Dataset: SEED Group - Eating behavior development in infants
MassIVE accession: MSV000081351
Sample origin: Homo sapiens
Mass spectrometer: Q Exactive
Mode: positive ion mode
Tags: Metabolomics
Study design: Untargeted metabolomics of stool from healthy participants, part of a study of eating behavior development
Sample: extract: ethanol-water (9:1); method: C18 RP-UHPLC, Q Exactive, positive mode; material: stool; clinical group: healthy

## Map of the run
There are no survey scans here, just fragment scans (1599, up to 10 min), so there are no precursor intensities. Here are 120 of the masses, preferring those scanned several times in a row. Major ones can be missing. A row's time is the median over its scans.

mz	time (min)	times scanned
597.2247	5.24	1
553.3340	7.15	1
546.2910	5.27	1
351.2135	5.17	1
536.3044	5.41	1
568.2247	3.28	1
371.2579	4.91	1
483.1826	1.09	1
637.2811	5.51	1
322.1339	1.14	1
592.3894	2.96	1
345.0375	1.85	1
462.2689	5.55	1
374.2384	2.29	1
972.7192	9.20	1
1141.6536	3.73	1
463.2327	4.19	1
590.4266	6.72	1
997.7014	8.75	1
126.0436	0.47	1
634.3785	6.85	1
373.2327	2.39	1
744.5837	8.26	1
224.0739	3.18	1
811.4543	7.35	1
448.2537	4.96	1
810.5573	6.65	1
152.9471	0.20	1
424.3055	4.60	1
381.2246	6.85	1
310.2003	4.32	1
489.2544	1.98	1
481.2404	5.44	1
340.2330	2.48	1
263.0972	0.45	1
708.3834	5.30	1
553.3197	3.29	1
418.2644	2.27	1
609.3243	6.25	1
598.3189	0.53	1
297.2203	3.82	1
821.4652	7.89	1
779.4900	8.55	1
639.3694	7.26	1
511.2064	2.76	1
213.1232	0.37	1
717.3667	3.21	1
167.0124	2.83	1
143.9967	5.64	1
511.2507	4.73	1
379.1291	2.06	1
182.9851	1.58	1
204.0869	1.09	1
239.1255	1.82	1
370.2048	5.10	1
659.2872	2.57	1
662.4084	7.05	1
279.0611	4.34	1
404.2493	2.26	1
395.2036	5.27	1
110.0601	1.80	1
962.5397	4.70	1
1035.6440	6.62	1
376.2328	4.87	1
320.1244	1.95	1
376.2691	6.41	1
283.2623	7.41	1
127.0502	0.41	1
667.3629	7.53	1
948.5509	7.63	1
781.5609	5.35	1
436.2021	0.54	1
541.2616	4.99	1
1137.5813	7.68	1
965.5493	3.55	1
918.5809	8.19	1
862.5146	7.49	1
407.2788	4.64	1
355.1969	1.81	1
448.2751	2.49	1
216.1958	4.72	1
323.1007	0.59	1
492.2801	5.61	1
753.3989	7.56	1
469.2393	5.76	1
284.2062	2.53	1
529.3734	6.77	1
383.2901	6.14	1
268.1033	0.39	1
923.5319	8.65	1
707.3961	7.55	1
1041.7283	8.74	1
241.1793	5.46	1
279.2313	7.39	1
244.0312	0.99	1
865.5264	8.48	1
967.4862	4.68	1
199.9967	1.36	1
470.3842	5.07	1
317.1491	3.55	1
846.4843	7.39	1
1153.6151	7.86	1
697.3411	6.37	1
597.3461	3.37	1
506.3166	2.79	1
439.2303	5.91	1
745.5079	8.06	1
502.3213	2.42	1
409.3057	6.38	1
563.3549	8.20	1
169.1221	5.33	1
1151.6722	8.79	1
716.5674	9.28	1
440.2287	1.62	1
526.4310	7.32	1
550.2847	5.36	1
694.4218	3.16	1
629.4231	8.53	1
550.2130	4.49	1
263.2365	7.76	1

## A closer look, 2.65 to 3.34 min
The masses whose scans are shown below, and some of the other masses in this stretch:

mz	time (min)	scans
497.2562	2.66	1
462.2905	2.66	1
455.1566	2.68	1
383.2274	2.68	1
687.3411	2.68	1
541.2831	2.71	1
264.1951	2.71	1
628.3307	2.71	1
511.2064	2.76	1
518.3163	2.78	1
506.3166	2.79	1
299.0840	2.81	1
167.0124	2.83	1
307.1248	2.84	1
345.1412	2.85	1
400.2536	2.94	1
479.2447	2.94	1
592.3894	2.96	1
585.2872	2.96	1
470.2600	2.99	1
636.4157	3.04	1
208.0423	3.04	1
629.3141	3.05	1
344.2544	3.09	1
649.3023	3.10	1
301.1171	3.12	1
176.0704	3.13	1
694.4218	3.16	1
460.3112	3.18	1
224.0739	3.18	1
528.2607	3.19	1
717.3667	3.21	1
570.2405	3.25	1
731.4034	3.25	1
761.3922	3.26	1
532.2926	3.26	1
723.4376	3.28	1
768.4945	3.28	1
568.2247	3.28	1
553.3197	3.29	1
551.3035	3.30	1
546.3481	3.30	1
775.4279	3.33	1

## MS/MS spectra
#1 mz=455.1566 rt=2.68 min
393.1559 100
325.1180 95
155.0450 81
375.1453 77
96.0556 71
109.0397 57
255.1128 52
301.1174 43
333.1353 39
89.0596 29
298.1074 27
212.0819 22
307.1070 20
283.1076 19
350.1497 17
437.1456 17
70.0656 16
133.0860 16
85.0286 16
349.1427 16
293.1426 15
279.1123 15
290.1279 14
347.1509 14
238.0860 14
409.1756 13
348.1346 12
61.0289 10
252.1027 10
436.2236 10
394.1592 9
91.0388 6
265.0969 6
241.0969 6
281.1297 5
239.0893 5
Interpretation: Tentative formulas, best first: C22H23N4O7+ 0.22. Losses from the precursor: H2O to 437.1456. Small ions: 155.0450 C6H7N2O3+, 109.0397 C5H5N2O+, 96.0556 C4H6N3+, 91.0388 C3H7O3+, 89.0596 C4H9O2+, 85.0286 C4H5O2+, 70.0656 C4H8N+, 61.0289 C2H5O2+.

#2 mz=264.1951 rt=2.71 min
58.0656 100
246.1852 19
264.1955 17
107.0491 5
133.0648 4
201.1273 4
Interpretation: Putatively Desvenlafaxine (C16H25NO2, [M+H]+): c1cc(O)ccc1C(CN(C)C)C1(O)CCCCC1 No standard was run, so an isomer is possible. Belongs to Organic oxygen compounds / Organooxygen compounds.
Fragment ions:
- 58.0656 C3H8N+ dimethyliminium
- 107.0491 C7H7O+ (loss of C9H19NO)
- 133.0648 C9H9O+ (loss of C7H17NO)
- 201.1273 C14H17O+
- 246.1852 C16H24NO+ (loss of H2O)
- 264.1955 C16H26NO2+ (precursor)

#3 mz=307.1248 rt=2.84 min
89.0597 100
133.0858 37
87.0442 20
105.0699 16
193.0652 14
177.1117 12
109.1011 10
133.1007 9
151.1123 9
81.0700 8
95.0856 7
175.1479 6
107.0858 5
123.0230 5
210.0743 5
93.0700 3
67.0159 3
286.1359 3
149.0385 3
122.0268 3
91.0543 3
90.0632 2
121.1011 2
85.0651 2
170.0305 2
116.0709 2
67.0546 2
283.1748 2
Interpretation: Tentative formulas, best first: C10H19N4O7+ 0.30. Small ions: 109.1011 C8H13+, 107.0858 C8H11+, 105.0699 C8H9+, 95.0856 C7H11+, 89.0597 C4H9O2+, 87.0442 C4H7O2+, 81.0700 C6H9+.

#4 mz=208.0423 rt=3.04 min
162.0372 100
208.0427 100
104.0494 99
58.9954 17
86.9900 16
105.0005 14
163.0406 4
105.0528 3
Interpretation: Likely formula C10H9NO2S ([M+H]+, ion C10H10NO2S+). (p = 0.99). Likely class: Carboxylic acids and derivatives.
Possible structures for C10H9NO2S [M+H]+ (probability):
- 2-phenyl-4,5-dihydro-1,3-thiazole-4-carboxylic acid, O=C(O)C1CSC(c2ccccc2)=N1 0.38
- 5-methyl-3-phenyl-1,4,2-oxathiazin-6-one, CC1SC(c2ccccc2)=NOC1=O 0.04
- N=C(SC=CC(=O)O)c1ccccc1 (in silico) 0.03
- none of these 0.55
Fragment ions:
- 58.9954 C2H3S+ (loss of C8H7NO2)
- 86.9900 C3H3OS+ (loss of C7H7NO)
- 104.0494 C7H6N+ (loss of C3H4O2S)
- 105.0005 C3H5O2S+ (loss of C7H5N)
- 162.0372 C9H8NS+ (loss of CH2O2)
- 208.0427 C10H10NO2S+ (precursor)

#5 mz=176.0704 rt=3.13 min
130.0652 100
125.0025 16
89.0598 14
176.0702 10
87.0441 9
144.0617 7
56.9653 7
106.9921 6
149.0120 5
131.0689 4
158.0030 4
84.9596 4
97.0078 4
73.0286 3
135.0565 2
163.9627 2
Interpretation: Likely formula C10H9NO2 ([M+H]+, ion C10H10NO2+). (p = 0.92).
Possible structures for C10H9NO2 [M+H]+ (probability):
- Indole-3-acetic acid, O=C(O)Cc1c[nH]c2ccccc12 0.45
- none of these 0.55
Fragment ions:
- 87.0441 C4H7O2+ (loss of C6H3N)
- 130.0652 C9H8N+ (loss of CH2O2)
- 176.0702 C10H10NO2+ (precursor)

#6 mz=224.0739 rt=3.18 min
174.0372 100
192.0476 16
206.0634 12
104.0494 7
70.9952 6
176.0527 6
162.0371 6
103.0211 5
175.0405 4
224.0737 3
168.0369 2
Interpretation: Likely formula C11H13NO2S ([M+H]+, ion C11H14NO2S+). (p = 0.99).
Fragment ions:
- 70.9952 C3H3S+ (loss of C8H11NO2)
- 103.0211 C4H7OS+ (loss of C7H7NO)
- 104.0494 C7H6N+ (loss of C4H8O2S)
- 162.0371 C9H8NS+ (loss of C2H6O2)
- 174.0372 C10H8NS+
- 176.0527 C10H10NS+ (loss of CH4O2)
- 192.0476 C10H10NOS+ (loss of CH4O)
- 206.0634 C11H12NOS+ (loss of H2O)
- 224.0737 C11H14NO2S+ (precursor)

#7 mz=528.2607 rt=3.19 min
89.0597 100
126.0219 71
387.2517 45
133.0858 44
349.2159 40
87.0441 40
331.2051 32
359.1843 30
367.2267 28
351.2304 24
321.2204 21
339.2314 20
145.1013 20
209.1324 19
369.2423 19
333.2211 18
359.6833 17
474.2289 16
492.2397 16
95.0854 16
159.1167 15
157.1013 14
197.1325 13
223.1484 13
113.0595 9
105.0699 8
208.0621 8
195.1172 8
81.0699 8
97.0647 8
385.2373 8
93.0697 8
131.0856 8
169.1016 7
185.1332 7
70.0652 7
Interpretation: Tentative formulas, best first: C26H42NO8S+ 0.33. Losses from the precursor: 2 H2O to 492.2397, 3 H2O to 474.2289. Small ions: 169.1016 C13H13+, 159.1167 C12H15+, 157.1013 C12H13+, 145.1013 C11H13+, 131.0856 C10H11+, 105.0699 C8H9+, 97.0647 C6H9O+, 95.0854 C7H11+, 93.0697 C7H9+, 89.0597 C4H9O2+, 87.0441 C4H7O2+, 81.0699 C6H9+, 70.0652 C4H8N+.

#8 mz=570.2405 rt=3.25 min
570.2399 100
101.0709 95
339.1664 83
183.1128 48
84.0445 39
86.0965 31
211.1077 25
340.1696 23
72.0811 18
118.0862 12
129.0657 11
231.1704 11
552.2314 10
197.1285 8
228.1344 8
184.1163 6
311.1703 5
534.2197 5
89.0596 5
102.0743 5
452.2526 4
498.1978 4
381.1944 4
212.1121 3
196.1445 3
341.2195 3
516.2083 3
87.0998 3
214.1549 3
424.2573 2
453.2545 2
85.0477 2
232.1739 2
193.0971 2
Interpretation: Losses from the precursor: H2O to 552.2314. Small ions: 129.0657 C5H9N2O2+, 118.0862 C5H12NO2+, 101.0709 C4H9N2O+, 86.0965 C5H12N+, 84.0445 C4H6NO+, 72.0811 C4H10N+.

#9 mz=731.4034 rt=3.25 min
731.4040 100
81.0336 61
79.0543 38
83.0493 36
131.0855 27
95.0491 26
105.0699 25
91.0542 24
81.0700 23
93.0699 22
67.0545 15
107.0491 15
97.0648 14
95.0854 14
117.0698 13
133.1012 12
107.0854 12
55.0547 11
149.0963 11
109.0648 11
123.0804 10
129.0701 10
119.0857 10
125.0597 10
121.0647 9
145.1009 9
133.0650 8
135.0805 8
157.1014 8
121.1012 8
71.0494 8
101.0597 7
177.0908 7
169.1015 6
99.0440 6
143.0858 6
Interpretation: Tentative composition C31H64NaO17+. Another ion of the same compound would help confirm this. (p = 0.66).
Fragment ions:
- 55.0547 C4H7+
- 67.0545 C5H7+
- 71.0494 C4H7O+
- 79.0543 C6H7+
- 81.0336 C5H5O+
- 81.0700 C6H9+
- 83.0493 C5H7O+
- 91.0542 C7H7+
- 93.0699 C7H9+
- 95.0491 C6H7O+
- 95.0854 C7H11+
- 97.0648 C6H9O+
- 99.0440 C5H7O2+
- 101.0597 C5H9O2+
- 105.0699 C8H9+
- 107.0491 C7H7O+
- 107.0854 C8H11+
- 109.0648 C7H9O+
- 117.0698 C9H9+
- 119.0857 C9H11+
- 121.0647 C8H9O+
- 123.0804 C8H11O+
- 125.0597 C7H9O2+
- 129.0701 C10H9+
- 131.0855 C10H11+
- 133.0650 C9H9O+
- 135.0805 C9H11O+
- 143.0858 C11H11+
- 145.1009 C11H13+
- 149.0963 C10H13O+
- 157.1014 C12H13+
- 169.1015 C13H13+
- 177.0908 C11H13O2+
- 731.4040 C31H64NaO17+ (precursor)

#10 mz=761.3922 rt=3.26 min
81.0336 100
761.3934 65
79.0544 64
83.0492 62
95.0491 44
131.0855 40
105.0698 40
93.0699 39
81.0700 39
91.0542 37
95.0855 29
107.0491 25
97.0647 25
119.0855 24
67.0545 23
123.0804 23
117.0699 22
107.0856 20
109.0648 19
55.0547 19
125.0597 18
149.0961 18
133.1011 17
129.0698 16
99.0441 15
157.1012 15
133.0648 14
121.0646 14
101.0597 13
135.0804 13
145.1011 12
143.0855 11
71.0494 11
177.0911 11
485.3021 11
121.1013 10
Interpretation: Likely HO-PEG16-OH, OCCOCCOCCOCCOCCOCCOCCOCCOCCOCCOCCOCCOCCOCCOCCOCCO (C32H66O17, [M+K]+). Another ion of the same compound would help confirm this. (p = 0.70).
Fragment ions:
- 55.0547 C4H7+
- 67.0545 C5H7+
- 71.0494 C4H7O+
- 79.0544 C6H7+
- 81.0336 C5H5O+
- 81.0700 C6H9+
- 83.0492 C5H7O+
- 91.0542 C7H7+
- 93.0699 C7H9+
- 95.0491 C6H7O+
- 95.0855 C7H11+
- 97.0647 C6H9O+
- 99.0441 C5H7O2+
- 101.0597 C5H9O2+
- 105.0698 C8H9+
- 107.0491 C7H7O+
- 107.0856 C8H11+
- 109.0648 C7H9O+
- 117.0699 C9H9+
- 119.0855 C9H11+
- 121.0646 C8H9O+
- 123.0804 C8H11O+
- 125.0597 C7H9O2+
- 129.0698 C10H9+
- 131.0855 C10H11+
- 133.0648 C9H9O+
- 135.0804 C9H11O+
- 143.0855 C11H11+
- 145.1011 C11H13+
- 149.0961 C10H13O+
- 157.1012 C12H13+
- 177.0911 C11H13O2+
- 761.3934 C32H66KO17+ (precursor)

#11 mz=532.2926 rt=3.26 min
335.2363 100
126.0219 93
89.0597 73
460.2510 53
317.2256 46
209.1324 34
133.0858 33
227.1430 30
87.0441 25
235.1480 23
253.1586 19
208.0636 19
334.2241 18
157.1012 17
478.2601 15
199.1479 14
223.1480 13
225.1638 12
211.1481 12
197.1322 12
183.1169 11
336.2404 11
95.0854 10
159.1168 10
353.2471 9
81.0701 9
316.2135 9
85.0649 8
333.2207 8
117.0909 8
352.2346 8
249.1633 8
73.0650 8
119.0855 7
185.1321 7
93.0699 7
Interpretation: Likely formula C26H45NO8S ([M+H]+, ion C26H46NO8S+). (p = 0.91). Likely class: Steroids and steroid derivatives.
Fragment ions:
- 73.0650 C4H9O+
- 81.0701 C6H9+
- 85.0649 C5H9O+
- 87.0441 C4H7O2+
- 89.0597 C4H9O2+
- 93.0699 C7H9+
- 95.0854 C7H11+
- 117.0909 C6H13O2+
- 119.0855 C9H11+
- 126.0219 C2H8NO3S+
- 157.1012 C12H13+
- 159.1168 C12H15+
- 183.1169 C14H15+
- 185.1321 C14H17+
- 197.1322 C15H17+
- 199.1479 C15H19+
- 208.0636 C7H14NO4S+
- 209.1324 C16H17+
- 211.1481 C16H19+
- 223.1480 C17H19+
- 225.1638 C17H21+
- 227.1430 C16H19O+
- 235.1480 C18H19+
- 249.1633 C19H21+
- 253.1586 C18H21O+
- 317.2256 C24H29+
- 333.2207 C24H29O+
- 335.2363 C24H31O+
- 352.2346 C16H34NO7+ (loss of C10H12OS)
- 353.2471 C24H33O2+
- 460.2510 C26H38NO4S+

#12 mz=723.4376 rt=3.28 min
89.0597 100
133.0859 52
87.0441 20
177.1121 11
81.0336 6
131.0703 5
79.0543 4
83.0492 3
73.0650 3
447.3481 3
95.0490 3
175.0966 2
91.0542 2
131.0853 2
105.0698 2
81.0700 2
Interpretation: Elutes with scan 10, and the two masses fit one molecule, C32H66O17, as [M+K]+ there and [M+H]+ here. Likely HO-PEG16-OH, OCCOCCOCCOCCOCCOCCOCCOCCOCCOCCOCCOCCOCCOCCOCCOCCO (C32H66O17, [M+H]+). (p = 0.86). Likely class: Organooxygen compounds. A better scan would help confirm this.
Possible structures for C32H66O17 [M+H]+ (probability):
- HO-PEG16-OH, OCCOCCOCCOCCOCCOCCOCCOCCOCCOCCOCCOCCOCCOCCOCCOCCO 0.86
- none of these 0.14
Fragment ions:
- 81.0336 C5H5O+
- 87.0441 C4H7O2+
- 89.0597 C4H9O2+ from *CCOCCO
- 131.0703 C6H11O3+
- 177.1121 C8H17O4+ from *CCOCCOCCOCCO

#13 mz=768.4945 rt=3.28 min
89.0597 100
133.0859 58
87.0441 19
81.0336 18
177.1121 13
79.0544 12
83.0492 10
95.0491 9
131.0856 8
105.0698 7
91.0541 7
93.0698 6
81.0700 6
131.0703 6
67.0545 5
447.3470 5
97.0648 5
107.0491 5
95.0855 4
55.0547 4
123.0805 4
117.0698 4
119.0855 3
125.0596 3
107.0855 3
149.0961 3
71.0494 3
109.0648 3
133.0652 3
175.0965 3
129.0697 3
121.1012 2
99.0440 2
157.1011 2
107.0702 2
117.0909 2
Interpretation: Likely formula C34H70O17 ([M+NH4]+, ion C34H74NO17+). (p = 0.86). Likely class: Organooxygen compounds. A better scan would help confirm this.
Fragment ions:
- 67.0545 C5H7+
- 79.0544 C6H7+
- 81.0336 C5H5O+
- 81.0700 C6H9+
- 83.0492 C5H7O+
- 87.0441 C4H7O2+
- 89.0597 C4H9O2+
- 91.0541 C7H7+
- 93.0698 C7H9+
- 95.0491 C6H7O+
- 95.0855 C7H11+
- 97.0648 C6H9O+
- 105.0698 C8H9+
- 107.0491 C7H7O+
- 131.0703 C6H11O3+
- 131.0856 C10H11+
- 177.1121 C8H17O4+

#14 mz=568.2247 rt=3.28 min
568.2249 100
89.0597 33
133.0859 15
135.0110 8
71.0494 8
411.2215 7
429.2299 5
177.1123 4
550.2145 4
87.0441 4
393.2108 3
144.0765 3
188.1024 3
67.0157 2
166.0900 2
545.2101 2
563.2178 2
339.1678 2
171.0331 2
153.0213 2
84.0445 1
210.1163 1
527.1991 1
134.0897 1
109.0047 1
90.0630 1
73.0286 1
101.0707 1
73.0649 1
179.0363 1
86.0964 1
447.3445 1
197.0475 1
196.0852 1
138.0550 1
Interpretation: Losses from the precursor: H2O to 550.2145. Small ions: 144.0765 C5H10N3O2+, 89.0597 C4H9O2+, 87.0441 C4H7O2+, 71.0494 C4H7O+.

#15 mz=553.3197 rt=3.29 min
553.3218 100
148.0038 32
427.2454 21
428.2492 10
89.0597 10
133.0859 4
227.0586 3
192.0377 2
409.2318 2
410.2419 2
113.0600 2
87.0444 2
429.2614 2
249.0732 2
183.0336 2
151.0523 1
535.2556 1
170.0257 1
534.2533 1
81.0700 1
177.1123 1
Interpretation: Tentative composition C24H50NaO12+. Another ion of the same compound would help confirm this.

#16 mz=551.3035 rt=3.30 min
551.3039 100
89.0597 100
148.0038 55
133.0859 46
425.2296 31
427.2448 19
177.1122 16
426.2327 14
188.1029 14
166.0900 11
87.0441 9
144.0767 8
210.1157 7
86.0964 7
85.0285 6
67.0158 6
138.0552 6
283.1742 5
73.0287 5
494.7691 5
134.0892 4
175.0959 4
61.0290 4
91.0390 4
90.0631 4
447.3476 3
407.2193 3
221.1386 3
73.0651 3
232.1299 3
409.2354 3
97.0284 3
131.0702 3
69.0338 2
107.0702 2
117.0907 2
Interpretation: Likely formula C24H48O12 ([M+Na]+, ion C24H48NaO12+). Another ion of the same compound would help confirm this. (p = 0.83).
Fragment ions:
- 67.0158 C2H4NaO+
- 73.0287 C3H5O2+
- 85.0285 C4H5O2+
- 87.0441 C4H7O2+
- 89.0597 C4H9O2+
- 175.0959 C8H15O4+
- 177.1122 C8H17O4+
- 283.1742 C12H27O7+
- 551.3039 C24H48NaO12+ (precursor)

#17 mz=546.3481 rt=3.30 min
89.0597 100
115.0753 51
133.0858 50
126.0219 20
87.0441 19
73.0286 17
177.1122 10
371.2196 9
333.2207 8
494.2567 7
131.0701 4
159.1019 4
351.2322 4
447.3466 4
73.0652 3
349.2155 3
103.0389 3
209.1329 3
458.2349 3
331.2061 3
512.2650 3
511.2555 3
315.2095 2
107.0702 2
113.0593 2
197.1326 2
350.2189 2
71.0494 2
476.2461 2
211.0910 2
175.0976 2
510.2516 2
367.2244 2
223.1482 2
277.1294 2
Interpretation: Appears at about the same time as scan 16, and the two masses fit one molecule, C24H48O12, as [M+Na]+ there and [M+NH4]+ here. [M+NH4]+ of C24H48O12; best candidate, uncertain: C=COCCOCCOCCOCCOCCOCCOCCOCCOCCOCCOCCO. (p = 0.51).
Possible structures for C24H48O12 [M+NH4]+ (probability):
- C=COCCOCCOCCOCCOCCOCCOCCOCCOCCOCCOCCO 0.51
- none of these 0.49
Fragment ions:
- 73.0286 C3H5O2+
- 87.0441 C4H7O2+
- 89.0597 C4H9O2+
- 115.0753 C6H11O2+
- 131.0701 C6H11O3+
- 159.1019 C8H15O3+
- 177.1122 C8H17O4+

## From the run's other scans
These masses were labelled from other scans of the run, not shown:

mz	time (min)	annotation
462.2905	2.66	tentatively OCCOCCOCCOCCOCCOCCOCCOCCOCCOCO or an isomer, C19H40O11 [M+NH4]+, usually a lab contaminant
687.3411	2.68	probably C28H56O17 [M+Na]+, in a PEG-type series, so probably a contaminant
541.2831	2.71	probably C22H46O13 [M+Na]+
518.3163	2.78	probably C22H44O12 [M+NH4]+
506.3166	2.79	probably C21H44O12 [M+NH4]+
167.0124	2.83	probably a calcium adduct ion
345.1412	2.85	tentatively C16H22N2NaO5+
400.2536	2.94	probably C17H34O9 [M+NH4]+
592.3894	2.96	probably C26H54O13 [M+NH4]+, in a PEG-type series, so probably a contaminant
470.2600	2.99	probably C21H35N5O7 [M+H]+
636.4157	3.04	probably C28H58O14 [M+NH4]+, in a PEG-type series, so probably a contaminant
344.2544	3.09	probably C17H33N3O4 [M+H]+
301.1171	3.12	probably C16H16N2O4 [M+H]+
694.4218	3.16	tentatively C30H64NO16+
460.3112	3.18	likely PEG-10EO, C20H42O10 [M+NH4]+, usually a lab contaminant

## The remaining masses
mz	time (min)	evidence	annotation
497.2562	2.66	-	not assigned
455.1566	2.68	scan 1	not assigned
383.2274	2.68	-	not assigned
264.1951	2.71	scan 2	putatively Desvenlafaxine, C16H25NO2 [M+H]+
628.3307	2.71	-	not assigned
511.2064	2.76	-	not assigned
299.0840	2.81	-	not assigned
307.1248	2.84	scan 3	not assigned
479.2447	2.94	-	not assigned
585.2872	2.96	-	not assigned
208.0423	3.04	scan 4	probably C10H9NO2S [M+H]+
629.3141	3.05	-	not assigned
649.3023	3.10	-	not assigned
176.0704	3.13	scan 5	probably C10H9NO2 [M+H]+
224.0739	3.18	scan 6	probably C11H13NO2S [M+H]+
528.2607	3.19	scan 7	not assigned
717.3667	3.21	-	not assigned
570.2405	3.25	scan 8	not assigned
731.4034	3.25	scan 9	tentatively C31H64NaO17+
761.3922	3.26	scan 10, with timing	probably [M+K]+ of the molecule that gives 723.4376 (likely HO-PEG16-OH), usually a lab contaminant
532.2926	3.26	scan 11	probably C26H45NO8S [M+H]+
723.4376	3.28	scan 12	likely HO-PEG16-OH, C32H66O17 [M+H]+, usually a lab contaminant
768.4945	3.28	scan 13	probably C34H70O17 [M+NH4]+, in a PEG-type series, so probably a contaminant
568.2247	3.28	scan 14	not assigned
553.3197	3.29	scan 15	tentatively C24H50NaO12+
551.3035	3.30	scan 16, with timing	probably [M+Na]+ of the molecule that gives 546.3481 (tentatively C=COCCOCCOCCOCCOCCOCCOCCOCCOCCOCCOCCO), usually a lab contaminant
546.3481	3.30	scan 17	tentatively C=COCCOCCOCCOCCOCCOCCOCCOCCOCCOCCOCCO, C24H48O12 [M+NH4]+, usually a lab contaminant
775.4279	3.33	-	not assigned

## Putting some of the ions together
- At 3.28 min, 2 masses probably come from one molecule, likely HO-PEG16-OH (C32H66O17), usually a lab contaminant: 723.4376 [M+H]+ and 761.3922 [M+K]+.
- At 3.30 min, 2 masses probably come from one molecule, tentatively C=COCCOCCOCCOCCOCCOCCOCCOCCOCCOCCOCCO (C24H48O12), usually a lab contaminant: 546.3481 [M+NH4]+ and 551.3035 [M+Na]+.